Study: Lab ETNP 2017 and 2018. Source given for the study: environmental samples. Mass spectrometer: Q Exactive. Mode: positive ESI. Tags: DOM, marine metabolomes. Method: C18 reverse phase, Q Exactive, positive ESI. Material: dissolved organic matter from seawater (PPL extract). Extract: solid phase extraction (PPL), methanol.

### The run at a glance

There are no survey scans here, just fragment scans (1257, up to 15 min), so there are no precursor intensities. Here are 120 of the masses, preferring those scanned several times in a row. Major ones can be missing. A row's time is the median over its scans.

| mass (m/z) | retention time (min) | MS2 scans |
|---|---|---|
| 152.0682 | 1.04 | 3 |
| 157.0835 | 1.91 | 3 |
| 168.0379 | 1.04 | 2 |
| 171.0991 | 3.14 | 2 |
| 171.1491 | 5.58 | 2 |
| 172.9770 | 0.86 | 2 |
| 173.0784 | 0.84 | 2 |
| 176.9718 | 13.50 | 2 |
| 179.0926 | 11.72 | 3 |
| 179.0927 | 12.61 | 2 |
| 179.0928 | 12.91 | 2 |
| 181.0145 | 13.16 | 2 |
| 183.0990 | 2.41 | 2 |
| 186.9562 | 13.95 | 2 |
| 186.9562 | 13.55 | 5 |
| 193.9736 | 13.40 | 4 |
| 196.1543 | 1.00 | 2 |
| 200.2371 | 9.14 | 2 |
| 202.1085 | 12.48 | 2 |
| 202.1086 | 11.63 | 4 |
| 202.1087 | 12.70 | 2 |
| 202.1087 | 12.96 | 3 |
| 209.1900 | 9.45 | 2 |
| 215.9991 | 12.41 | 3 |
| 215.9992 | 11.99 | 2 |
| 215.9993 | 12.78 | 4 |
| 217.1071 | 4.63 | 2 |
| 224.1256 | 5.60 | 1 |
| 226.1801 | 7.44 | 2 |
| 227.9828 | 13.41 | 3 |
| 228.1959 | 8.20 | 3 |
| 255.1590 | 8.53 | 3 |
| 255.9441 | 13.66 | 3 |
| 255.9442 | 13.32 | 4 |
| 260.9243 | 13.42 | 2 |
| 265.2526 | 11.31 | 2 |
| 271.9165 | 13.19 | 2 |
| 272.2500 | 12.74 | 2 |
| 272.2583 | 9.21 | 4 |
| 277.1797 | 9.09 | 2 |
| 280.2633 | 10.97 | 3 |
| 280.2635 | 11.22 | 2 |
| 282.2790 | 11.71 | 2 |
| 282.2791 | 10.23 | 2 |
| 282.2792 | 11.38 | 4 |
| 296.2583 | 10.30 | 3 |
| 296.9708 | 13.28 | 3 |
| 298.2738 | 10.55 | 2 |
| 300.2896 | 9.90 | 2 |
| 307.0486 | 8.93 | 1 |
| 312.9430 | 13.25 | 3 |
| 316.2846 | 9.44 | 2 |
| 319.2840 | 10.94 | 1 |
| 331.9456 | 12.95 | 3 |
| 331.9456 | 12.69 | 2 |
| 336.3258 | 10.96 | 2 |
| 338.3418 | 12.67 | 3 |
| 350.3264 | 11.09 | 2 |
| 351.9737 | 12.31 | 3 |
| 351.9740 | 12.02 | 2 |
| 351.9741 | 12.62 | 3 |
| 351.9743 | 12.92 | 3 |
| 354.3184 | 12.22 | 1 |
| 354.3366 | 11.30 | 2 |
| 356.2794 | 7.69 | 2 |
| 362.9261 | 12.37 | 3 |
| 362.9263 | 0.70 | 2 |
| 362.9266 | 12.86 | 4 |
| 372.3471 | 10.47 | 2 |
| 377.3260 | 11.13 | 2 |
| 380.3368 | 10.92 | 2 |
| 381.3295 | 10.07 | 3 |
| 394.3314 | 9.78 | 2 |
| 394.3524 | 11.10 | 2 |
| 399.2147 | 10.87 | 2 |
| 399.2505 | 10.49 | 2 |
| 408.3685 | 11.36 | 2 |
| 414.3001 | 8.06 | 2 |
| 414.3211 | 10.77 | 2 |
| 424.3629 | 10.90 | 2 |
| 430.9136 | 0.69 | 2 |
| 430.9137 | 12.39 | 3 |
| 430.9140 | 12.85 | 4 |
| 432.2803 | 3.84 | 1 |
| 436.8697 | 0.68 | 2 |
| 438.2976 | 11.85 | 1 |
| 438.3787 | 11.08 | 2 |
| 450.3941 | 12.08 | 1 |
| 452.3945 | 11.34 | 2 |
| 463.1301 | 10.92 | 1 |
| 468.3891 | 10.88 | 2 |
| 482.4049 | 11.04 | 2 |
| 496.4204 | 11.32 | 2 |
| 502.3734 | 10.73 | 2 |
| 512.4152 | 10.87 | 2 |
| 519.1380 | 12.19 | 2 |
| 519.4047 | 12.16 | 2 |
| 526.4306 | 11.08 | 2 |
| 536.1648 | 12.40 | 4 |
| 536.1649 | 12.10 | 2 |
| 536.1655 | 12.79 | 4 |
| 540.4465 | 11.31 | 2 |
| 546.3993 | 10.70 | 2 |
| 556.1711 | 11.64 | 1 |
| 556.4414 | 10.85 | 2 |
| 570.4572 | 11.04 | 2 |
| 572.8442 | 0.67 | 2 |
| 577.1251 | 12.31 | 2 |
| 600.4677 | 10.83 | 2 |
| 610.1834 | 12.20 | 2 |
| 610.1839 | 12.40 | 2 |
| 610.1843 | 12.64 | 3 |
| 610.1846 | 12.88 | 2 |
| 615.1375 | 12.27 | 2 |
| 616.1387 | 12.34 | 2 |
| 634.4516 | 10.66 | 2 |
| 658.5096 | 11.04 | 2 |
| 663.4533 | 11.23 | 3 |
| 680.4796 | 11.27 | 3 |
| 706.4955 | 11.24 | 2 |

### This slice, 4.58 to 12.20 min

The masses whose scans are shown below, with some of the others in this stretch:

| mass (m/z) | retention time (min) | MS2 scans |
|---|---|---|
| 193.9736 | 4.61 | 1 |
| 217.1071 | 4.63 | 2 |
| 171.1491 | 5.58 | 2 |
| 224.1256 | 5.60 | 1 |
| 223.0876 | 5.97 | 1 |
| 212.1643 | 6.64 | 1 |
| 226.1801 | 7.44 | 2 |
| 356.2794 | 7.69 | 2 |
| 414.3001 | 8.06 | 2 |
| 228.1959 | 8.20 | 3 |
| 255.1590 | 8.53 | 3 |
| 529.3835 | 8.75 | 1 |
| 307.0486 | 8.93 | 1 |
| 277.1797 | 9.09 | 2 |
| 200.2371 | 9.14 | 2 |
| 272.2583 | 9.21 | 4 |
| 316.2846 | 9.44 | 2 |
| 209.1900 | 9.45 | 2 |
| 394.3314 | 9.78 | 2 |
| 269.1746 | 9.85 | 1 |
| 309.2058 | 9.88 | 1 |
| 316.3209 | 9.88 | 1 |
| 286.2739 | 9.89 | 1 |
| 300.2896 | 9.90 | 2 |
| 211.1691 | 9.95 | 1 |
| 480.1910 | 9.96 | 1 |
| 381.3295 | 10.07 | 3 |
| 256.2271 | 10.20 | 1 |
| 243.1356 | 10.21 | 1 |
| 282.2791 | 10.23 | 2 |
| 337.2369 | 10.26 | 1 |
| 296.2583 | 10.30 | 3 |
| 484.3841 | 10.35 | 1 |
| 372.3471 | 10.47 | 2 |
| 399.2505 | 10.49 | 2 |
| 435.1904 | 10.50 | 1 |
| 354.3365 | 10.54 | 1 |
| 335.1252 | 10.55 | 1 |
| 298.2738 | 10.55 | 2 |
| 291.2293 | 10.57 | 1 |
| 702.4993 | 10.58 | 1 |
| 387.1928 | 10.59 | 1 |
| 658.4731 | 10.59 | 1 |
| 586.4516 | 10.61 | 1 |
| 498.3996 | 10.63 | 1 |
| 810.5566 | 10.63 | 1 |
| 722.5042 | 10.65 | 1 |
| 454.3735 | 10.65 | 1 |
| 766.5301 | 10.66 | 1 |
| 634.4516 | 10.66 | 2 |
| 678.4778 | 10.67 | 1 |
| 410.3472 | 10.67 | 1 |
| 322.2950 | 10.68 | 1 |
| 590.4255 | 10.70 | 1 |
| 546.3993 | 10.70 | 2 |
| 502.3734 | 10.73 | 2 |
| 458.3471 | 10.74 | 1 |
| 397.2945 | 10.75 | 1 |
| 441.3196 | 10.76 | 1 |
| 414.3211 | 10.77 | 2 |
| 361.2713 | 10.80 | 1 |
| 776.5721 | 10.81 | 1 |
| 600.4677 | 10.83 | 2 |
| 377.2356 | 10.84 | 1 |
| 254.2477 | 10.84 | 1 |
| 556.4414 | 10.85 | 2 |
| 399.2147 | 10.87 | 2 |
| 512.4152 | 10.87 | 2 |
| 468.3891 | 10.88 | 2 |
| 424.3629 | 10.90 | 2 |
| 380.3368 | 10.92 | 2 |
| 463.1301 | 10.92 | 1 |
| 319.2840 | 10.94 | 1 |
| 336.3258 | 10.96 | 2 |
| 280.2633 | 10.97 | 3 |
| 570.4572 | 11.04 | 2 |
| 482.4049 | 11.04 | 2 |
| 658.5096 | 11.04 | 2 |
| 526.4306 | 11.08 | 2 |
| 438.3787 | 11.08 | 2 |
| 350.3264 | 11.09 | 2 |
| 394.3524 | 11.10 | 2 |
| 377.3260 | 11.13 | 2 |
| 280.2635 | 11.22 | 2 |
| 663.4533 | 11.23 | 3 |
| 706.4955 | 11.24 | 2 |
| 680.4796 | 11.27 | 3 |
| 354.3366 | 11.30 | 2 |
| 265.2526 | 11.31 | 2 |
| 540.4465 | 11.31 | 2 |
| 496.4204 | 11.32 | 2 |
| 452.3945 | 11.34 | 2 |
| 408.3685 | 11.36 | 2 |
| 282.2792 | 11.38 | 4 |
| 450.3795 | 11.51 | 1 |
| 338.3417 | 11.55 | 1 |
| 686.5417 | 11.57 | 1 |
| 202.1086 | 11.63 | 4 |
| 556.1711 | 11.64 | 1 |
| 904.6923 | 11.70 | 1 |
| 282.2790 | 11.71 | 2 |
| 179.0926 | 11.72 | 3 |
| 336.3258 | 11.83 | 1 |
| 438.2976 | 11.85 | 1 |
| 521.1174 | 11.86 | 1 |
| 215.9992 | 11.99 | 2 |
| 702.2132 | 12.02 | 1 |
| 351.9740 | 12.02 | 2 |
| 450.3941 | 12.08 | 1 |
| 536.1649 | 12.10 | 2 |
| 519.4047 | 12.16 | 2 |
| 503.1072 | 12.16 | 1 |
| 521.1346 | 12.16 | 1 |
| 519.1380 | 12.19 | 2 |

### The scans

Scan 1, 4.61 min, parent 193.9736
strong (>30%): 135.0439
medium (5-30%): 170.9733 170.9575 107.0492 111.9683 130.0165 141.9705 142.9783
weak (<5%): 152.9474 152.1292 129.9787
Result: Likely inorganic or metal-containing ion. Estimated probability 0.80.

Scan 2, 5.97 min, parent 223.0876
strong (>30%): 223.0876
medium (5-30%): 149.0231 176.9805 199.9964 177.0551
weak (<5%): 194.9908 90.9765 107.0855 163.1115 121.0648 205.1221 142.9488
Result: Low-mass fragments fit 163.1115 C11H15O+, 121.0648 C8H9O+, 107.0855 C8H11+.

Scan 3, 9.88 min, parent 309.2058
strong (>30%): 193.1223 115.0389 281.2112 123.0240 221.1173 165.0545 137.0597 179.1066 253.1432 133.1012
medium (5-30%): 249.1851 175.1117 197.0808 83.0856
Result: Ion formula C18H29O4+; adduct and structure open. Estimated probability 1.00.
Fragment ions: 281.2112 C17H29O3+ (CO lost); 253.1432 C14H21O4+ (C4H8 lost); 249.1851 C16H25O2+ (C2H4O2 lost); 221.1173 C13H17O3+ (C5H12O lost); 197.0808 C10H13O4+; 193.1223 C12H17O2+; 179.1066 C11H15O2+; 175.1117 C12H15O+; 165.0545 C9H9O3+; 137.0597 C8H9O2+; 133.1012 C10H13+; 115.0389 C5H7O3+; 83.0856 C6H11+

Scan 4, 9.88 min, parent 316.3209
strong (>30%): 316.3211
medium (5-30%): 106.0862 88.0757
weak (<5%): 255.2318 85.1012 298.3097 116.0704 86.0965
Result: Ion formula C19H42NO2+; adduct and structure open. Estimated probability 1.00.
Fragment ions: 316.3211 precursor; 298.3097 C19H40NO+ (H2O lost); 85.1012 C6H13+

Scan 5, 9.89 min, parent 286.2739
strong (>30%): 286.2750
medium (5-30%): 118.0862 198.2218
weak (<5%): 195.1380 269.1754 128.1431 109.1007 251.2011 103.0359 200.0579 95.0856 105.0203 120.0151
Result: Ion formula C17H36NO2+; adduct and structure open. Estimated probability 1.00.
Fragment ions: 286.2750 precursor; 198.2218 C13H28N+ (C4H8O2 lost); 128.1431 C8H18N+; 118.0862 C5H12NO2+; 109.1007 C8H13+; 95.0856 C7H11+

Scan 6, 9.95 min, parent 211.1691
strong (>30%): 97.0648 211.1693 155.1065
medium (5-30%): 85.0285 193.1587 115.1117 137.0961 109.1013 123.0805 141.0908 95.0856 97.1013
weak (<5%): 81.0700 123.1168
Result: Ion C13H23O2+, likely [M+H]+ of C13H22O2; structure open. Estimated probability 0.97.
Possible structures for C13H22O2 [M+H]+ (probability): 0.22 2-heptyl-6-methyl-2,3-dihydropyran-4-one, CCCCCCCC1CC(=O)C=C(C)O1; 0.16 Cepanone, CCCCCCCCC1OC(C)=CC1=O; 0.62 not listed
Fragment ions: 211.1693 precursor; 193.1587 C13H21O+ (H2O lost); 155.1065 C9H15O2+ (C4H8 lost); 141.0908 C8H13O2+ (C5H10 lost); 137.0961 C9H13O+ (C4H10O lost); 123.1168 C9H15+ (C4H8O2 lost); 123.0805 C8H11O+ (C5H12O lost); 115.1117 C7H15O+ (C6H8O lost); 109.1013 C8H13+; 97.1013 C7H13+; 97.0648 C6H9O+; 95.0856 C7H11+; 85.0285 C4H5O2+; 81.0700 C6H9+

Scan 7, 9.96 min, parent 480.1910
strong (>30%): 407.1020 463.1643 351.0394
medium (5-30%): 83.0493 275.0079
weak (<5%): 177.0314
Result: Best ion formula, uncertain: C20H36NO8P2+. Estimated probability 0.64.
Possible structures for C20H32O8P2 [M+NH4]+ (probability): 0.12 COP1(=O)OCC2(CO1)COP(=O)(Oc1ccc(C(C)(C)C)cc1C(C)(C)C)OC2 (in silico); 0.88 not listed
Fragment ions: 463.1643 C20H33O8P2+ (NH3 lost); 407.1020 C16H25O8P2+ (C4H11N lost); 351.0394 C12H17O8P2+; 275.0079 C6H13O8P2+; 83.0493 C5H7O+

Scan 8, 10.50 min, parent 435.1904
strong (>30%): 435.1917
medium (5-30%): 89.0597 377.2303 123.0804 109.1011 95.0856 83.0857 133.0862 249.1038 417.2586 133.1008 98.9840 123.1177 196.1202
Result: Low-mass fragments fit 133.1008 C10H13+, 133.0862 C6H13O3+, 123.0804 C8H11O+, 109.1011 C8H13+, 95.0856 C7H11+, 89.0597 C4H9O2+, 83.0857 C6H11+. Commonly read as 133.0862 (polyethylene glycol unit), 89.0597 (polyethylene glycol unit), though other structures fit.

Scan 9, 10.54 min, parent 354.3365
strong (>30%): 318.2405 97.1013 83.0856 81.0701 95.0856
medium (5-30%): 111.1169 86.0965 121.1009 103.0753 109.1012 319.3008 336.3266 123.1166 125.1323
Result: Ion formula C22H44NO2+; adduct and structure open. Estimated probability 0.98.
Fragment ions: 336.3266 C22H42NO+ (H2O lost); 319.3008 C22H39O+ (H2O + NH3 lost); 125.1323 C9H17+; 123.1166 C9H15+; 121.1009 C9H13+; 111.1169 C8H15+; 109.1012 C8H13+; 103.0753 C5H11O2+; 97.1013 C7H13+; 95.0856 C7H11+; 86.0965 C5H12N+; 83.0856 C6H11+; 81.0701 C6H9+

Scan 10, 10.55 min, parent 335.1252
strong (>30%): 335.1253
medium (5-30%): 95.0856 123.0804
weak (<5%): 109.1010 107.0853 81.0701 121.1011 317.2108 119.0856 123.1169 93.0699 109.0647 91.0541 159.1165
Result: Likely Benzyl butyl phthalate, CCCCOC(=O)c1ccccc1C(=O)OCc1ccccc1 or a close isomer (C19H20O4, [M+Na]+). Estimated probability 0.87. Likely class: Benzene and substituted derivatives. Another ion of the same compound would help confirm this.
Fragment ions: 335.1253 precursor; 159.1165 C12H15+; 123.1169 C9H15+; 123.0804 C8H11O+; 121.1011 C9H13+; 119.0856 C9H11+; 109.1010 C8H13+; 109.0647 C7H9O+; 107.0853 C8H11+; 95.0856 C7H11+; 93.0699 C7H9+; 91.0541 C7H7+; 81.0701 C6H9+

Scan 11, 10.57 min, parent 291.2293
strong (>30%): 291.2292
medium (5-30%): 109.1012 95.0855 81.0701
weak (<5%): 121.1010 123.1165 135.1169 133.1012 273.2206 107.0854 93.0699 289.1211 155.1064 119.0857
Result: Ion C17H32NaO2+, likely [M+Na]+ of C17H32O2; structure open. Another ion of the same compound would help confirm this. Estimated probability 0.81.
Fragment ions: 291.2292 precursor; 155.1064 C9H15O2+; 135.1169 C10H15+; 133.1012 C10H13+; 123.1165 C9H15+; 121.1010 C9H13+; 119.0857 C9H11+; 109.1012 C8H13+; 107.0854 C8H11+; 95.0855 C7H11+; 93.0699 C7H9+; 81.0701 C6H9+

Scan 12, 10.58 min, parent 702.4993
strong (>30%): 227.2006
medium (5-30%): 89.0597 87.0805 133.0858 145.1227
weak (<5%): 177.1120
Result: Tentatively CCCCCCCCCCCC(=O)OCCOCCOCCOCCOCCOCCOCCOCCOCCOCCOCCO or a related isomer (C34H68O13, [M+NH4]+). Estimated probability 0.50.
Possible structures for C34H68O13 [M+NH4]+ (probability): 0.41 CCCCCCCCCCCC(=O)OCCOCCOCCOCCOCCOCCOCCOCCOCCOCCOCCO; 0.59 not listed
Fragment ions: 227.2006 C14H27O2+; 145.1227 C8H17O2+; 133.0858 C6H13O3+; 89.0597 C4H9O2+; 87.0805 C5H11O+

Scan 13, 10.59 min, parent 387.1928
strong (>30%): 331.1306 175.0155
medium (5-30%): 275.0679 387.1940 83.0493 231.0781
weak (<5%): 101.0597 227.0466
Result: Best ion formula, uncertain: C21H27N2O5+. This scan alone may not settle the call.

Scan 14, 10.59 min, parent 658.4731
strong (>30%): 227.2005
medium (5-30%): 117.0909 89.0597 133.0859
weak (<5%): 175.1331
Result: Likely CCCCCCCCCCCC(=O)OCCOCCOCCOCCOCCOCCOCCOCCOCCOCCO or a close isomer (C32H64O12, [M+NH4]+). Estimated probability 0.74. Likely class: Fatty Acyls.
Fragment ions: 227.2005 C14H27O2+; 175.1331 C9H19O3+; 133.0859 C6H13O3+; 117.0909 C6H13O2+; 89.0597 C4H9O2+

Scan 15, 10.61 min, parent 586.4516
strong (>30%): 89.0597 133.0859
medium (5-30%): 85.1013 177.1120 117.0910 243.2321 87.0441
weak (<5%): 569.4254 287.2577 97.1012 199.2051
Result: Likely CCCCCCCCCCCOCCOCCOCCOCCOCCOCCOCCOCCOCCO or a close isomer (C29H60O10, [M+NH4]+). Estimated probability 0.70. Likely class: Organooxygen compounds.
Fragment ions: 569.4254 C29H61O10+ (NH3 lost); 287.2577 C17H35O3+; 243.2321 C15H31O2+; 177.1120 C8H17O4+; 133.0859 C6H13O3+; 117.0910 C6H13O2+; 89.0597 C4H9O2+; 87.0441 C4H7O2+; 85.1013 C6H13+

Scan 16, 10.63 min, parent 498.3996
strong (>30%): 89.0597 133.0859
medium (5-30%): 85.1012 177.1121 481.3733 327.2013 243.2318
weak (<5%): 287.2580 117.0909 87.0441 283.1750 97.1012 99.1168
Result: Tentatively CCCCCCCCCCCOCCOCCOCCOCCOCCOCCOCCO or a related isomer (C25H52O8, [M+NH4]+). Estimated probability 0.56. Likely class: Organooxygen compounds.
Fragment ions: 481.3733 C25H53O8+ (NH3 lost); 327.2013 C14H31O8+; 243.2318 C15H31O2+; 177.1121 C8H17O4+; 133.0859 C6H13O3+; 117.0909 C6H13O2+; 89.0597 C4H9O2+; 87.0441 C4H7O2+; 85.1012 C6H13+

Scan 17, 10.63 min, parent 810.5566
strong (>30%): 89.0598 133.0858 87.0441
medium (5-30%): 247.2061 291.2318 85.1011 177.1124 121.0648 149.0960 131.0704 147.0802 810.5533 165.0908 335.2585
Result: Tentatively CCCCCCCCCc1ccc(OCCOCCOCCOCCOCCOCCOCCOCCOCCOCCOCCOCCOCCO)cc1 or a related isomer (C41H76O14, [M+NH4]+). Estimated probability 0.52.
Possible structures for C41H76O14 [M+NH4]+ (probability): 0.23 CCCCCCCCCc1ccc(OCCOCCOCCOCCOCCOCCOCCOCCOCCOCCOCCOCCOCCO)cc1; 0.05 CCCCCCC(C)(C)c1ccc(OCCOCCOCCOCCOCCOCCOCCOCCOCCOCCOCCOCCOCCO)cc1; 0.05 CCC(C)CCC(CC)c1ccc(OCCOCCOCCOCCOCCOCCOCCOCCOCCOCCOCCOCCOCCO)cc1; 0.03 CCCCCC(C)(CC)c1ccc(OCCOCCOCCOCCOCCOCCOCCOCCOCCOCCOCCOCCOCCO)cc1; 0.64 not listed
Fragment ions: 810.5533 precursor; 335.2585 C21H35O3+; 291.2318 C19H31O2+; 247.2061 C17H27O+; 177.1124 C8H17O4+; 165.0908 C10H13O2+; 149.0960 C10H13O+; 147.0802 C10H11O+; 133.0858 C6H13O3+; 131.0704 C6H11O3+; 121.0648 C8H9O+; 89.0598 C4H9O2+; 87.0441 C4H7O2+; 85.1011 C6H13+

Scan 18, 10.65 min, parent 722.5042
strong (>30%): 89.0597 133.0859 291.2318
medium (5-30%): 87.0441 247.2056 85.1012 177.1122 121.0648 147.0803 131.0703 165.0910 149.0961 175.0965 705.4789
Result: Tentatively CCCCCCCCCc1ccc(OCCOCCOCCOCCOCCOCCOCCOCCOCCOCCOCCO)cc1 or a related isomer (C37H68O12, [M+NH4]+). Estimated probability 0.52. Likely class: Phenol ethers.
Possible structures for C37H68O12 [M+NH4]+ (probability): 0.37 CCCCCCCCCc1ccc(OCCOCCOCCOCCOCCOCCOCCOCCOCCOCCOCCO)cc1; 0.11 CCCCCCC(C)(C)c1ccc(OCCOCCOCCOCCOCCOCCOCCOCCOCCOCCOCCO)cc1; 0.06 CCC(C)CCC(CC)c1ccc(OCCOCCOCCOCCOCCOCCOCCOCCOCCOCCOCCO)cc1; 0.46 not listed
Fragment ions: 705.4789 C37H69O12+ (NH3 lost); 291.2318 C19H31O2+; 247.2056 C17H27O+; 177.1122 C8H17O4+; 175.0965 C8H15O4+; 165.0910 C10H13O2+; 149.0961 C10H13O+; 147.0803 C10H11O+; 133.0859 C6H13O3+; 131.0703 C6H11O3+; 121.0648 C8H9O+; 89.0597 C4H9O2+; 87.0441 C4H7O2+; 85.1012 C6H13+

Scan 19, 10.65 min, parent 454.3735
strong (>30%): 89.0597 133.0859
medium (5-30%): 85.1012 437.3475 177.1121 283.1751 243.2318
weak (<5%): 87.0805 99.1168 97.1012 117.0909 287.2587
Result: Tentatively CCCCCCCCCCCOCCOCCOCCOCCOCCOCCO or a related isomer (C23H48O7, [M+NH4]+). Estimated probability 0.66. Likely class: Organooxygen compounds.
Fragment ions: 437.3475 C23H49O7+ (NH3 lost); 283.1751 C12H27O7+; 243.2318 C15H31O2+; 177.1121 C8H17O4+; 133.0859 C6H13O3+; 89.0597 C4H9O2+; 85.1012 C6H13+

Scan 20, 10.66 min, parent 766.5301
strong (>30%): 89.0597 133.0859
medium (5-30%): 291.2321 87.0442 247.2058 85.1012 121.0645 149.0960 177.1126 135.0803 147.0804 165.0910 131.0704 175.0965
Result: Tentatively CCCCCCCCCc1ccc(OCCOCCOCCOCCOCCOCCOCCOCCOCCOCCOCCOCCO)cc1 or a related isomer (C39H72O13, [M+NH4]+). Estimated probability 0.52.
Possible structures for C39H72O13 [M+NH4]+ (probability): 0.33 CCCCCCCCCc1ccc(OCCOCCOCCOCCOCCOCCOCCOCCOCCOCCOCCOCCO)cc1; 0.04 CCCCCCC(C)(C)c1ccc(OCCOCCOCCOCCOCCOCCOCCOCCOCCOCCOCCOCCO)cc1; 0.63 not listed
Fragment ions: 291.2321 C19H31O2+; 247.2058 C17H27O+; 177.1126 C8H17O4+; 175.0965 C8H15O4+; 165.0910 C10H13O2+; 149.0960 C10H13O+; 147.0804 C10H11O+; 135.0803 C9H11O+; 133.0859 C6H13O3+; 131.0704 C6H11O3+; 121.0645 C8H9O+; 89.0597 C4H9O2+; 87.0442 C4H7O2+; 85.1012 C6H13+

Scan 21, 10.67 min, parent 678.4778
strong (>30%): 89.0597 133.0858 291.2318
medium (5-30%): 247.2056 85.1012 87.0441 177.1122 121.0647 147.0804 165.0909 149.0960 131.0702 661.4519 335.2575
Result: Tentatively CCCCCCCCCc1ccc(OCCOCCOCCOCCOCCOCCOCCOCCOCCOCCO)cc1 or a related isomer (C35H64O11, [M+NH4]+). Estimated probability 0.52. Likely class: Phenol ethers.
Possible structures for C35H64O11 [M+NH4]+ (probability): 0.18 CCCCCCCCCc1ccc(OCCOCCOCCOCCOCCOCCOCCOCCOCCOCCO)cc1; 0.14 CCCCCCC(C)(C)c1ccc(OCCOCCOCCOCCOCCOCCOCCOCCOCCOCCO)cc1; 0.06 CC(C)CC(C)CC(C)c1ccc(OCCOCCOCCOCCOCCOCCOCCOCCOCCOCCO)cc1; 0.62 not listed
Fragment ions: 661.4519 C35H65O11+ (NH3 lost); 335.2575 C21H35O3+; 291.2318 C19H31O2+; 247.2056 C17H27O+; 177.1122 C8H17O4+; 165.0909 C10H13O2+; 149.0960 C10H13O+; 147.0804 C10H11O+; 133.0858 C6H13O3+; 131.0702 C6H11O3+; 121.0647 C8H9O+; 89.0597 C4H9O2+; 87.0441 C4H7O2+; 85.1012 C6H13+

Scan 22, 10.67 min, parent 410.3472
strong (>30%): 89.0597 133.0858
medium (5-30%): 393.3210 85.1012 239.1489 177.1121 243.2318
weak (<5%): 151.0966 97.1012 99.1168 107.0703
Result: Tentatively 2-[2-[2-[2-(2-undecoxyethoxy)ethoxy]ethoxy]ethoxy]ethanol, CCCCCCCCCCCOCCOCCOCCOCCOCCO or a related isomer (C21H44O6, [M+NH4]+). Estimated probability 0.66. Likely class: Organooxygen compounds.
Fragment ions: 393.3210 C21H45O6+ (NH3 lost); 239.1489 C10H23O6+; 151.0966 C6H15O4+; 85.1012 C6H13+

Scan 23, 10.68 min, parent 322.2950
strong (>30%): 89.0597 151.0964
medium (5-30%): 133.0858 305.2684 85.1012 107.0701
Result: Tentatively 2-[2-(2-undecoxyethoxy)ethoxy]ethanol, CCCCCCCCCCCOCCOCCOCCO or a related isomer (C17H36O4, [M+NH4]+). Estimated probability 0.69. Likely class: Organooxygen compounds.
Fragment ions: 305.2684 C17H37O4+ (NH3 lost); 151.0964 C6H15O4+; 107.0701 C4H11O3+; 85.1012 C6H13+

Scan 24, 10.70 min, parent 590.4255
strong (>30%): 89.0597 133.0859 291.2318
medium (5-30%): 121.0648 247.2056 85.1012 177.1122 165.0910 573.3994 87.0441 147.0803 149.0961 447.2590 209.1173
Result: Tentatively CCCCCCCCCc1ccc(OCCOCCOCCOCCOCCOCCOCCOCCO)cc1 or a related isomer (C31H56O9, [M+NH4]+). Estimated probability 0.52. Likely class: Phenol ethers.
Possible structures for C31H56O9 [M+NH4]+ (probability): 0.30 CCCCCCCCCc1ccc(OCCOCCOCCOCCOCCOCCOCCOCCO)cc1; 0.20 CCCCCCC(C)(C)c1ccc(OCCOCCOCCOCCOCCOCCOCCOCCO)cc1; 0.50 not listed
Fragment ions: 573.3994 C31H57O9+ (NH3 lost); 447.2590 C22H39O9+; 291.2318 C19H31O2+; 247.2056 C17H27O+; 209.1173 C12H17O3+; 165.0910 C10H13O2+; 149.0961 C10H13O+; 147.0803 C10H11O+; 121.0648 C8H9O+; 87.0441 C4H7O2+; 85.1012 C6H13+

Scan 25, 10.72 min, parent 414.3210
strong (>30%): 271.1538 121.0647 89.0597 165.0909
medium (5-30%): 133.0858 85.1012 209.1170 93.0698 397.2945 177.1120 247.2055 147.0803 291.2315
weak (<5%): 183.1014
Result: Ion C23H44NO5+, likely [M+NH4]+ of C23H40O5; structure open. Estimated probability 1.00.
Fragment ions: 397.2945 C23H41O5+ (NH3 lost); 271.1538 C14H23O5+; 209.1170 C12H17O3+; 183.1014 C10H15O3+; 165.0909 C10H13O2+; 147.0803 C10H11O+; 121.0647 C8H9O+; 93.0698 C7H9+; 85.1012 C6H13+

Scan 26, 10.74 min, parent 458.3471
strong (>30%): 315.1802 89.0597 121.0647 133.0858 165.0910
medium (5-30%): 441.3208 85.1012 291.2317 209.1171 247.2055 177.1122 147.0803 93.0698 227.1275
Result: Ion C25H48NO6+, likely [M+NH4]+ of C25H44O6; structure open. Estimated probability 1.00. Likely class: Benzene and substituted derivatives.
Possible structures for C25H44O6 [M+NH4]+ (probability): 0.28 CCCCCCC(C)(C)c1ccc(OCCOCCOCCOCCOCCO)cc1; 0.14 CCCCCCCCCc1ccc(OCCOCCOCCOCCOCCO)cc1; 0.58 not listed
Fragment ions: 441.3208 C25H45O6+ (NH3 lost); 315.1802 C16H27O6+; 247.2055 C17H27O+; 227.1275 C12H19O4+; 209.1171 C12H17O3+; 165.0910 C10H13O2+; 147.0803 C10H11O+; 121.0647 C8H9O+; 93.0698 C7H9+; 85.1012 C6H13+

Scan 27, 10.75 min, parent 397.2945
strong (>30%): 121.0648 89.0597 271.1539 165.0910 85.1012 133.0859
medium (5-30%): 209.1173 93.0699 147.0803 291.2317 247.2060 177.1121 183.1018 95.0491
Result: Appears at about the same time as scan 25, and the two masses fit one molecule, C23H40O5, as [M+NH4]+ there and [M+H]+ here. That would make the ion C23H41O5+.
Possible structures for C23H40O5 [M+H]+ (probability): 0.25 CCCCCCC(C)(C)c1ccc(OCCOCCOCCOCCO)cc1; 0.19 nonoxynol 4, CCCCCCCCCc1ccc(OCCOCCOCCOCCO)cc1; 0.56 not listed
Fragment ions: 291.2317 C19H31O2+; 271.1539 C14H23O5+; 247.2060 C17H27O+; 209.1173 C12H17O3+; 183.1018 C10H15O3+; 165.0910 C10H13O2+; 147.0803 C10H11O+; 121.0648 C8H9O+; 95.0491 C6H7O+; 93.0699 C7H9+; 85.1012 C6H13+

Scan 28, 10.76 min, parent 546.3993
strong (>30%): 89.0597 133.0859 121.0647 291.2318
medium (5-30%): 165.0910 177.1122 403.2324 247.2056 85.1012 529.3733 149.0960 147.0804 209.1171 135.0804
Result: Tentatively CCCCCCCCCc1ccc(OCCOCCOCCOCCOCCOCCOCCO)cc1 or a related isomer (C29H52O8, [M+NH4]+). Estimated probability 0.52. Likely class: Benzene and substituted derivatives.
Possible structures for C29H52O8 [M+NH4]+ (probability): 0.22 CCCCCCCCCc1ccc(OCCOCCOCCOCCOCCOCCOCCO)cc1; 0.18 CCCCCCC(C)(C)c1ccc(OCCOCCOCCOCCOCCOCCOCCO)cc1; 0.60 not listed
Fragment ions: 529.3733 C29H53O8+ (NH3 lost); 403.2324 C20H35O8+; 291.2318 C19H31O2+; 247.2056 C17H27O+; 209.1171 C12H17O3+; 165.0910 C10H13O2+; 149.0960 C10H13O+; 147.0804 C10H11O+; 135.0804 C9H11O+; 121.0647 C8H9O+; 85.1012 C6H13+

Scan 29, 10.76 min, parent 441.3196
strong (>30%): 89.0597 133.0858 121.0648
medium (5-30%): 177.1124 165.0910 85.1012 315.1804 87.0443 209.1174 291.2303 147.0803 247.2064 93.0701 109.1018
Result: Elutes with scan 26, and together they fit one molecule, C25H44O6, as [M+NH4]+ there and [M+H]+ here. Tentatively CCCCCCCCCc1ccc(OCCOCCOCCOCCOCCO)cc1 or a related isomer (C25H44O6, [M+H]+). Estimated probability 0.52.
Possible structures for C25H44O6 [M+H]+ (probability): 0.28 CCCCCCCCCc1ccc(OCCOCCOCCOCCOCCO)cc1; 0.14 CCCCCCC(C)(C)c1ccc(OCCOCCOCCOCCOCCO)cc1; 0.58 not listed
Fragment ions: 315.1804 C16H27O6+; 247.2064 C17H27O+; 209.1174 C12H17O3+; 165.0910 C10H13O2+; 147.0803 C10H11O+; 121.0648 C8H9O+; 109.1018 C8H13+; 93.0701 C7H9+; 87.0443 C4H7O2+; 85.1012 C6H13+

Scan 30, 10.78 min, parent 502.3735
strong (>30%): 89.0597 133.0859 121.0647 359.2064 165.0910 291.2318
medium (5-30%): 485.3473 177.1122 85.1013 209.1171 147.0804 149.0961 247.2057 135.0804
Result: Ion C27H52NO7+, likely [M+NH4]+ of C27H48O7; structure open. Estimated probability 1.00. Likely class: Benzene and substituted derivatives.
Possible structures for C27H48O7 [M+NH4]+ (probability): 0.21 CCCCCCC(C)(C)c1ccc(OCCOCCOCCOCCOCCOCCO)cc1; 0.14 CCCCCCCCCc1ccc(OCCOCCOCCOCCOCCOCCO)cc1; 0.65 not listed
Fragment ions: 485.3473 C27H49O7+ (NH3 lost); 359.2064 C18H31O7+; 247.2057 C17H27O+; 209.1171 C12H17O3+; 165.0910 C10H13O2+; 149.0961 C10H13O+; 147.0804 C10H11O+; 135.0804 C9H11O+; 121.0647 C8H9O+; 85.1013 C6H13+

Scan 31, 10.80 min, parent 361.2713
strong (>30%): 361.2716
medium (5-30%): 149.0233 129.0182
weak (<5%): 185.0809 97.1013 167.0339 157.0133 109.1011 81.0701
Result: Ion formula C21H38NaO3+; adduct and structure open. Another ion of the same compound would help confirm this.

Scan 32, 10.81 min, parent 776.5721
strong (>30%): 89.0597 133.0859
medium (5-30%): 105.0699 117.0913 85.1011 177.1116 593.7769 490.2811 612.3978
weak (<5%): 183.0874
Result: Ion C38H82NO14+, likely [M+NH4]+ of C38H78O14; structure open. Estimated probability 0.87. Likely class: Organooxygen compounds.
Fragment ions: 177.1116 C8H17O4+; 133.0859 C6H13O3+; 117.0913 C6H13O2+; 105.0699 C8H9+; 89.0597 C4H9O2+; 85.1011 C6H13+

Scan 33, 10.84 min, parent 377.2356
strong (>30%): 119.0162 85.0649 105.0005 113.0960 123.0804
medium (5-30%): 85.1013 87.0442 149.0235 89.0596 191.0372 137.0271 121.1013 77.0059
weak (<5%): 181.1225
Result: Ion C19H37O5S+, likely [M+H]+ of C19H36O5S; structure open. Estimated probability 0.86. Likely class: Carboxylic acids and derivatives. This scan alone may not settle the call.
Fragment ions: 191.0372 C7H11O4S+; 181.1225 C11H17O2+; 137.0271 C4H9O3S+; 123.0804 C8H11O+; 121.1013 C9H13+; 119.0162 C4H7O2S+; 113.0960 C7H13O+; 105.0005 C3H5O2S+; 87.0442 C4H7O2+; 85.1013 C6H13+; 85.0649 C5H9O+; 77.0059 C2H5OS+

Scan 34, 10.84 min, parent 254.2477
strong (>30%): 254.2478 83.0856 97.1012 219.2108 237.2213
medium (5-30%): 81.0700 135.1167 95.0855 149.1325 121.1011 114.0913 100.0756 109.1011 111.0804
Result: Ion C16H32NO+, likely [M+H]+ of C16H31NO; structure open. Estimated probability 0.74. Likely class: Fatty Acyls.
Fragment ions: 254.2478 precursor; 237.2213 C16H29O+ (NH3 lost); 219.2108 C16H27+ (H2O + NH3 lost); 135.1167 C10H15+; 121.1011 C9H13+; 114.0913 C6H12NO+; 111.0804 C7H11O+; 109.1011 C8H13+; 100.0756 C5H10NO+; 97.1012 C7H13+; 95.0855 C7H11+; 83.0856 C6H11+; 81.0700 C6H9+

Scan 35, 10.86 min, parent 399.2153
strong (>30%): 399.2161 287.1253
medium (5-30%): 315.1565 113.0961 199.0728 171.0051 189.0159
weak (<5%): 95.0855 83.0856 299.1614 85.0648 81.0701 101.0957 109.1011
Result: Best ion formula, uncertain: C22H32NaO5+. This scan alone may not settle the call. Estimated probability 0.61.
Fragment ions: 399.2161 precursor; 315.1565 C17H24NaO4+ (C5H8O lost); 299.1614 C17H24NaO3+; 287.1253 C15H20NaO4+; 199.0728 C11H12NaO2+; 189.0159 C8H6NaO4+; 113.0961 C7H13O+; 109.1011 C8H13+; 101.0957 C6H13O+; 95.0855 C7H11+; 85.0648 C5H9O+; 83.0856 C6H11+; 81.0701 C6H9+

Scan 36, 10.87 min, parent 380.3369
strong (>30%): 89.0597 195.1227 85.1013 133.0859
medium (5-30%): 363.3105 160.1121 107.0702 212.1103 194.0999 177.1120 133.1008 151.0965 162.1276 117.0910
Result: Likely 3,6,9,12-Tetraoxatetracosan-1-ol, CCCCCCCCCCCCOCCOCCOCCOCCO or a close isomer (C20H42O5, [M+NH4]+). Estimated probability 0.79. Likely class: Organooxygen compounds.
Fragment ions: 363.3105 C20H43O5+ (NH3 lost); 195.1227 C8H19O5+; 162.1276 C11H16N+; 151.0965 C6H15O4+; 133.1008 C10H13+; 117.0910 C6H13O2+; 107.0702 C4H11O3+; 85.1013 C6H13+

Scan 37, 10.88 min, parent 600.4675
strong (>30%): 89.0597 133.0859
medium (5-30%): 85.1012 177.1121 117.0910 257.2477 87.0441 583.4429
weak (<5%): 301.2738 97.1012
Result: Tentatively CCCCCCCCCCOCC(C)OCC(C)OCCOCCOCCOCCOCCOCCOCCO or a related isomer (C30H62O10, [M+NH4]+). Estimated probability 0.50. Likely class: Organooxygen compounds.
Fragment ions: 583.4429 C30H63O10+ (NH3 lost); 257.2477 C16H33O2+; 177.1121 C8H17O4+; 133.0859 C6H13O3+; 117.0910 C6H13O2+; 89.0597 C4H9O2+; 87.0441 C4H7O2+; 85.1012 C6H13+

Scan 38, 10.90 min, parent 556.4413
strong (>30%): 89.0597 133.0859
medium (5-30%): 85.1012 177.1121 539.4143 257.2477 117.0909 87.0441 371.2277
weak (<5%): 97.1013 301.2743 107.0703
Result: Tentatively Octaethylene glycol monododecyl ether, CCCCCCCCCCCCOCCOCCOCCOCCOCCOCCOCCOCCO or a related isomer (C28H58O9, [M+NH4]+). Estimated probability 0.58. Likely class: Organooxygen compounds.
Fragment ions: 539.4143 C28H59O9+ (NH3 lost); 371.2277 C16H35O9+; 301.2743 C18H37O3+; 257.2477 C16H33O2+; 177.1121 C8H17O4+; 133.0859 C6H13O3+; 117.0909 C6H13O2+; 97.1013 C7H13+; 89.0597 C4H9O2+; 87.0441 C4H7O2+; 85.1012 C6H13+

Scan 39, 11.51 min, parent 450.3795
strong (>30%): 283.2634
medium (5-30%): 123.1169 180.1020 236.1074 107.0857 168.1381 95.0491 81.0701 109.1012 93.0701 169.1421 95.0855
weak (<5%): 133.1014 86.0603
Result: Ion C24H52NO6+, likely [M+NH4]+ of C24H48O6; structure open. Some main peaks are unassigned, so the spectrum may be mixed.

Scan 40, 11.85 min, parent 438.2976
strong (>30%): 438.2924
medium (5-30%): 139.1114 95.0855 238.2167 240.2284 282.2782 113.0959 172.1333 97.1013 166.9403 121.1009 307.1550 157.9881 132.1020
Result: Formula candidates: C21H45NO6P+ 0.50. Low-mass fragments fit 172.1333 C9H18NO2+, 139.1114 C9H15O+, 132.1020 C6H14NO2+, 121.1009 C9H13+, 113.0959 C7H13O+, 97.1013 C7H13+, 95.0855 C7H11+.

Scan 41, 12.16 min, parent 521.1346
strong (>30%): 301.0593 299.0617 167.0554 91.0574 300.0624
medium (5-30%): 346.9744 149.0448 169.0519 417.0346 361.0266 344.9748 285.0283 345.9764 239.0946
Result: Low-mass fragments fit 149.0448 C5H9O5+.

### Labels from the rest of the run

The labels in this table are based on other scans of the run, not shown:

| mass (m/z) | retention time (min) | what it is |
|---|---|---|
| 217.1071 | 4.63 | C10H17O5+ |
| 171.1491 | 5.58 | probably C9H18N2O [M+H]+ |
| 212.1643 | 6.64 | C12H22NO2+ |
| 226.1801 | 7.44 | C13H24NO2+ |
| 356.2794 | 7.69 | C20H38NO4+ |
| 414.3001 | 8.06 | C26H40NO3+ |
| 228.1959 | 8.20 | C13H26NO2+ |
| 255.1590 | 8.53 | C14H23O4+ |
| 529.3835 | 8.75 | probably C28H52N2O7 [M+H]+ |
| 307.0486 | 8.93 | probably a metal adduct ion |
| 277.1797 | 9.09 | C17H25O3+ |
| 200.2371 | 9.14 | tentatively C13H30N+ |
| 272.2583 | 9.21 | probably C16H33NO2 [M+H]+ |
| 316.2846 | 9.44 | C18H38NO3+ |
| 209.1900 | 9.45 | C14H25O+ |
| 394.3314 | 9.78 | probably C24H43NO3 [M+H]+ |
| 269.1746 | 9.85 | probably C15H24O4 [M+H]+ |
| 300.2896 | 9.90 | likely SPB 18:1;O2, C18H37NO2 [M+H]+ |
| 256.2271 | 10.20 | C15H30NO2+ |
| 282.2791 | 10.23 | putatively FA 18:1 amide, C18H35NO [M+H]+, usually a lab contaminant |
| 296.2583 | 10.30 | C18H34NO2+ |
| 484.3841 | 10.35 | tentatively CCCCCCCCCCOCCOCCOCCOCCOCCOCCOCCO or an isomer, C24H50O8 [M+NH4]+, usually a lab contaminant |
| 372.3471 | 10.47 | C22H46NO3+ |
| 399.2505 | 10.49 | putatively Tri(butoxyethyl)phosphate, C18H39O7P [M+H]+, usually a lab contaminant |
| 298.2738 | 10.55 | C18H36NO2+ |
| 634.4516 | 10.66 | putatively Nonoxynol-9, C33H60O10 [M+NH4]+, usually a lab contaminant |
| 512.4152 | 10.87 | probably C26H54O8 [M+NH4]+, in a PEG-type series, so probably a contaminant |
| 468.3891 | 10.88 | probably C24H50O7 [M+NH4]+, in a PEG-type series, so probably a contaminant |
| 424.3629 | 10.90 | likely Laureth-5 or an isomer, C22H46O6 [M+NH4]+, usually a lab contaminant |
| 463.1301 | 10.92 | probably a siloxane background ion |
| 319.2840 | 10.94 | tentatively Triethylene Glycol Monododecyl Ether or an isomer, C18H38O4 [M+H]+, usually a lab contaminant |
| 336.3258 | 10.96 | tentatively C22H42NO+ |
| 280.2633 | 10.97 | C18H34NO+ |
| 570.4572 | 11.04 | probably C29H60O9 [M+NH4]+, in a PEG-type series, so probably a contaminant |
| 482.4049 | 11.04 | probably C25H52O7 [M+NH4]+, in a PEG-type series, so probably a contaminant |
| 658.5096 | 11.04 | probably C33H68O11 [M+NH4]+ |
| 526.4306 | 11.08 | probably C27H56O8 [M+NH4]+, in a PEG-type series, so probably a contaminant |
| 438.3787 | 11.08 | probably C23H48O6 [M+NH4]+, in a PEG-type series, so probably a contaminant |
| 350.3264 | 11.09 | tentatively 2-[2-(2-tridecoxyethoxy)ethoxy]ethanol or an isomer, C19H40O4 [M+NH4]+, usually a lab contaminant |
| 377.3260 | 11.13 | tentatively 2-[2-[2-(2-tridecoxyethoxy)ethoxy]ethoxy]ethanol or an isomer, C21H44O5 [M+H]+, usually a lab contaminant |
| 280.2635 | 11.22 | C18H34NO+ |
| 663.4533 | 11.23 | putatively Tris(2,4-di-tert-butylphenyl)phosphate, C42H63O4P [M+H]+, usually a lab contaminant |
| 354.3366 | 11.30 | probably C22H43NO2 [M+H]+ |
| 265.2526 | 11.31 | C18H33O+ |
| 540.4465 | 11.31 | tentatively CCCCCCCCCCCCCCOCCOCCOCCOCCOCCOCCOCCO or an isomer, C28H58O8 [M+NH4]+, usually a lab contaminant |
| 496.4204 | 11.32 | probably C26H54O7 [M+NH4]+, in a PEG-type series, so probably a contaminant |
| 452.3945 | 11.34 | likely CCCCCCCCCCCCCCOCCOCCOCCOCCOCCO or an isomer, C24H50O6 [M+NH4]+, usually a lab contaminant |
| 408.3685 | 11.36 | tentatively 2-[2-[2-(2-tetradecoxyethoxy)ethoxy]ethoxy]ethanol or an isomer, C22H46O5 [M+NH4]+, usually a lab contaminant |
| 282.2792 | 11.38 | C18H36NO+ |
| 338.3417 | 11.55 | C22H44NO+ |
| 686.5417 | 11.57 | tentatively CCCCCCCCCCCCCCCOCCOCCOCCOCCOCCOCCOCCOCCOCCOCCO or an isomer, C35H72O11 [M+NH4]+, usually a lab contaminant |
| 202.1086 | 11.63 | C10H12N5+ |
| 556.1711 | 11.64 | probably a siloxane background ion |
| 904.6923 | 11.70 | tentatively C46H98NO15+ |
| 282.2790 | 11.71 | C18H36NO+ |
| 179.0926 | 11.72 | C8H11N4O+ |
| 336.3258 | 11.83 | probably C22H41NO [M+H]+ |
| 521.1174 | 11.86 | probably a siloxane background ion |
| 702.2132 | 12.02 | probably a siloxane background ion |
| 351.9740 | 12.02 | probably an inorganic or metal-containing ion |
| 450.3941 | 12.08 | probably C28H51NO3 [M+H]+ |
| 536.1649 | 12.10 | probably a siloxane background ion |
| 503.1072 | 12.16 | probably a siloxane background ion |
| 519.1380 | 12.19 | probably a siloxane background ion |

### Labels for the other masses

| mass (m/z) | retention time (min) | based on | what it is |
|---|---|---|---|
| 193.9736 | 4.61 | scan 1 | probably an inorganic or metal-containing ion |
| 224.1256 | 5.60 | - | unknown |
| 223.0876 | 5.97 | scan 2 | unknown |
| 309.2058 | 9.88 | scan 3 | C18H29O4+ |
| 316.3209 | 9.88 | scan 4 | C19H42NO2+ |
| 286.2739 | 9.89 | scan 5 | C17H36NO2+ |
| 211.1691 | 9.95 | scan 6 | probably C13H22O2 [M+H]+ |
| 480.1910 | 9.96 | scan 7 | tentatively C20H36NO8P2+ |
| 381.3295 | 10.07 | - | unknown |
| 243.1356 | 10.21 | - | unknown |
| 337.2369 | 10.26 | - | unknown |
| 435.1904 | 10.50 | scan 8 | unknown |
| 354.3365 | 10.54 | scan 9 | C22H44NO2+ |
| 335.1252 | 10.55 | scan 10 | likely Benzyl butyl phthalate or an isomer, C19H20O4 [M+Na]+, usually a lab contaminant |
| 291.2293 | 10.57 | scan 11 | probably C17H32O2 [M+Na]+ |
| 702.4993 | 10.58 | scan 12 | tentatively CCCCCCCCCCCC(=O)OCCOCCOCCOCCOCCOCCOCCOCCOCCOCCOCCO or an isomer, C34H68O13 [M+NH4]+, usually a lab contaminant |
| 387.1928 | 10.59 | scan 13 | tentatively C21H27N2O5+ |
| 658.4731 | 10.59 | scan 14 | likely CCCCCCCCCCCC(=O)OCCOCCOCCOCCOCCOCCOCCOCCOCCOCCO or an isomer, C32H64O12 [M+NH4]+, usually a lab contaminant |
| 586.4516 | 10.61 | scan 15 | likely CCCCCCCCCCCOCCOCCOCCOCCOCCOCCOCCOCCOCCO or an isomer, C29H60O10 [M+NH4]+, usually a lab contaminant |
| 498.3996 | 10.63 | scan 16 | tentatively CCCCCCCCCCCOCCOCCOCCOCCOCCOCCOCCO or an isomer, C25H52O8 [M+NH4]+, usually a lab contaminant |
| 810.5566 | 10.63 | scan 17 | tentatively CCCCCCCCCc1ccc(OCCOCCOCCOCCOCCOCCOCCOCCOCCOCCOCCOCCOCCO)cc1 or an isomer, C41H76O14 [M+NH4]+, usually a lab contaminant |
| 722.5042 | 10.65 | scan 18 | tentatively CCCCCCCCCc1ccc(OCCOCCOCCOCCOCCOCCOCCOCCOCCOCCOCCO)cc1 or an isomer, C37H68O12 [M+NH4]+, usually a lab contaminant |
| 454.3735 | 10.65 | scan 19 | tentatively CCCCCCCCCCCOCCOCCOCCOCCOCCOCCO or an isomer, C23H48O7 [M+NH4]+, usually a lab contaminant |
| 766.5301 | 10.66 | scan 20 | tentatively CCCCCCCCCc1ccc(OCCOCCOCCOCCOCCOCCOCCOCCOCCOCCOCCOCCO)cc1 or an isomer, C39H72O13 [M+NH4]+, usually a lab contaminant |
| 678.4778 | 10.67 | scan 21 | tentatively CCCCCCCCCc1ccc(OCCOCCOCCOCCOCCOCCOCCOCCOCCOCCO)cc1 or an isomer, C35H64O11 [M+NH4]+, usually a lab contaminant |
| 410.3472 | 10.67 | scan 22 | tentatively 2-[2-[2-[2-(2-undecoxyethoxy)ethoxy]ethoxy]ethoxy]ethanol or an isomer, C21H44O6 [M+NH4]+, usually a lab contaminant |
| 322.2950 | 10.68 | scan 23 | tentatively 2-[2-(2-undecoxyethoxy)ethoxy]ethanol or an isomer, C17H36O4 [M+NH4]+, usually a lab contaminant |
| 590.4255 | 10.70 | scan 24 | tentatively CCCCCCCCCc1ccc(OCCOCCOCCOCCOCCOCCOCCOCCO)cc1 or an isomer, C31H56O9 [M+NH4]+, usually a lab contaminant |
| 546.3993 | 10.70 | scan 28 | tentatively CCCCCCCCCc1ccc(OCCOCCOCCOCCOCCOCCOCCO)cc1 or an isomer, C29H52O8 [M+NH4]+, usually a lab contaminant |
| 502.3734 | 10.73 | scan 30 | probably C27H48O7 [M+NH4]+, in a PEG-type series, so probably a contaminant |
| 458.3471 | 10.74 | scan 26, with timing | probably [M+NH4]+ of the molecule that gives 441.3196 (tentatively CCCCCCCCCc1ccc(OCCOCCOCCOCCOCCO)cc1 or an isomer), usually a lab contaminant |
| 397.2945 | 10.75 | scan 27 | probably C23H40O5 [M+H]+ |
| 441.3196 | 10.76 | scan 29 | tentatively CCCCCCCCCc1ccc(OCCOCCOCCOCCOCCO)cc1 or an isomer, C25H44O6 [M+H]+, usually a lab contaminant |
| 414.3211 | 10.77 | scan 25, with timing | probably [M+NH4]+ of the molecule that gives 397.2945 (C23H40O5) |
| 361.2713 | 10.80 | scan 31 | probably C21H38NaO3+ |
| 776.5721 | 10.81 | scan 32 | probably C38H78O14 [M+NH4]+ |
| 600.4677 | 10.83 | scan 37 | tentatively CCCCCCCCCCOCC(C)OCC(C)OCCOCCOCCOCCOCCOCCOCCO or an isomer, C30H62O10 [M+NH4]+, usually a lab contaminant |
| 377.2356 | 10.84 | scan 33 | probably C19H36O5S [M+H]+ |
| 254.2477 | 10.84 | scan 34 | probably C16H31NO [M+H]+ |
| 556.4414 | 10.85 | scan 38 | tentatively Octaethylene glycol monododecyl ether or an isomer, C28H58O9 [M+NH4]+, usually a lab contaminant |
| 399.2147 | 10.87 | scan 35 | tentatively C22H32NaO5+ |
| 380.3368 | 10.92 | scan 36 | likely 3,6,9,12-Tetraoxatetracosan-1-ol or an isomer, C20H42O5 [M+NH4]+, usually a lab contaminant |
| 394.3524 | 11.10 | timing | probably [M+NH4]+ of the molecule that gives 377.3260 (C21H44O5), usually a lab contaminant |
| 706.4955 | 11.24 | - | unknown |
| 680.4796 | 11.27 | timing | probably [M+NH4]+ of the molecule that gives 663.4533 (putatively Tris(2,4-di-tert-butylphenyl)phosphate), usually a lab contaminant |
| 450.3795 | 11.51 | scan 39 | probably C24H48O6 [M+NH4]+ (the spectrum may be mixed) |
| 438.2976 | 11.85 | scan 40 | unknown |
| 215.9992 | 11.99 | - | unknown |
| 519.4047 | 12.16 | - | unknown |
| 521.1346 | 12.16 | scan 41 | unknown |

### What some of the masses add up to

- At 10.75 min, 2 masses probably come from one molecule, C23H40O5: 397.2945 [M+H]+ and 414.3211 [M+NH4]+.
- At 10.76 min, 2 masses probably come from one molecule, tentatively CCCCCCCCCc1ccc(OCCOCCOCCOCCOCCO)cc1 or an isomer (C25H44O6), usually a lab contaminant: 441.3196 [M+H]+ and 458.3471 [M+NH4]+.
- At 11.13 min, 2 masses probably come from one molecule, tentatively 2-[2-[2-(2-tridecoxyethoxy)ethoxy]ethoxy]ethanol or an isomer (C21H44O5), usually a lab contaminant: 377.3260 [M+H]+ and 394.3524 [M+NH4]+.
- At 11.23 min, 2 masses probably come from one molecule, putatively Tris(2,4-di-tert-butylphenyl)phosphate (C42H63O4P), usually a lab contaminant: 663.4533 [M+H]+ and 680.4796 [M+NH4]+.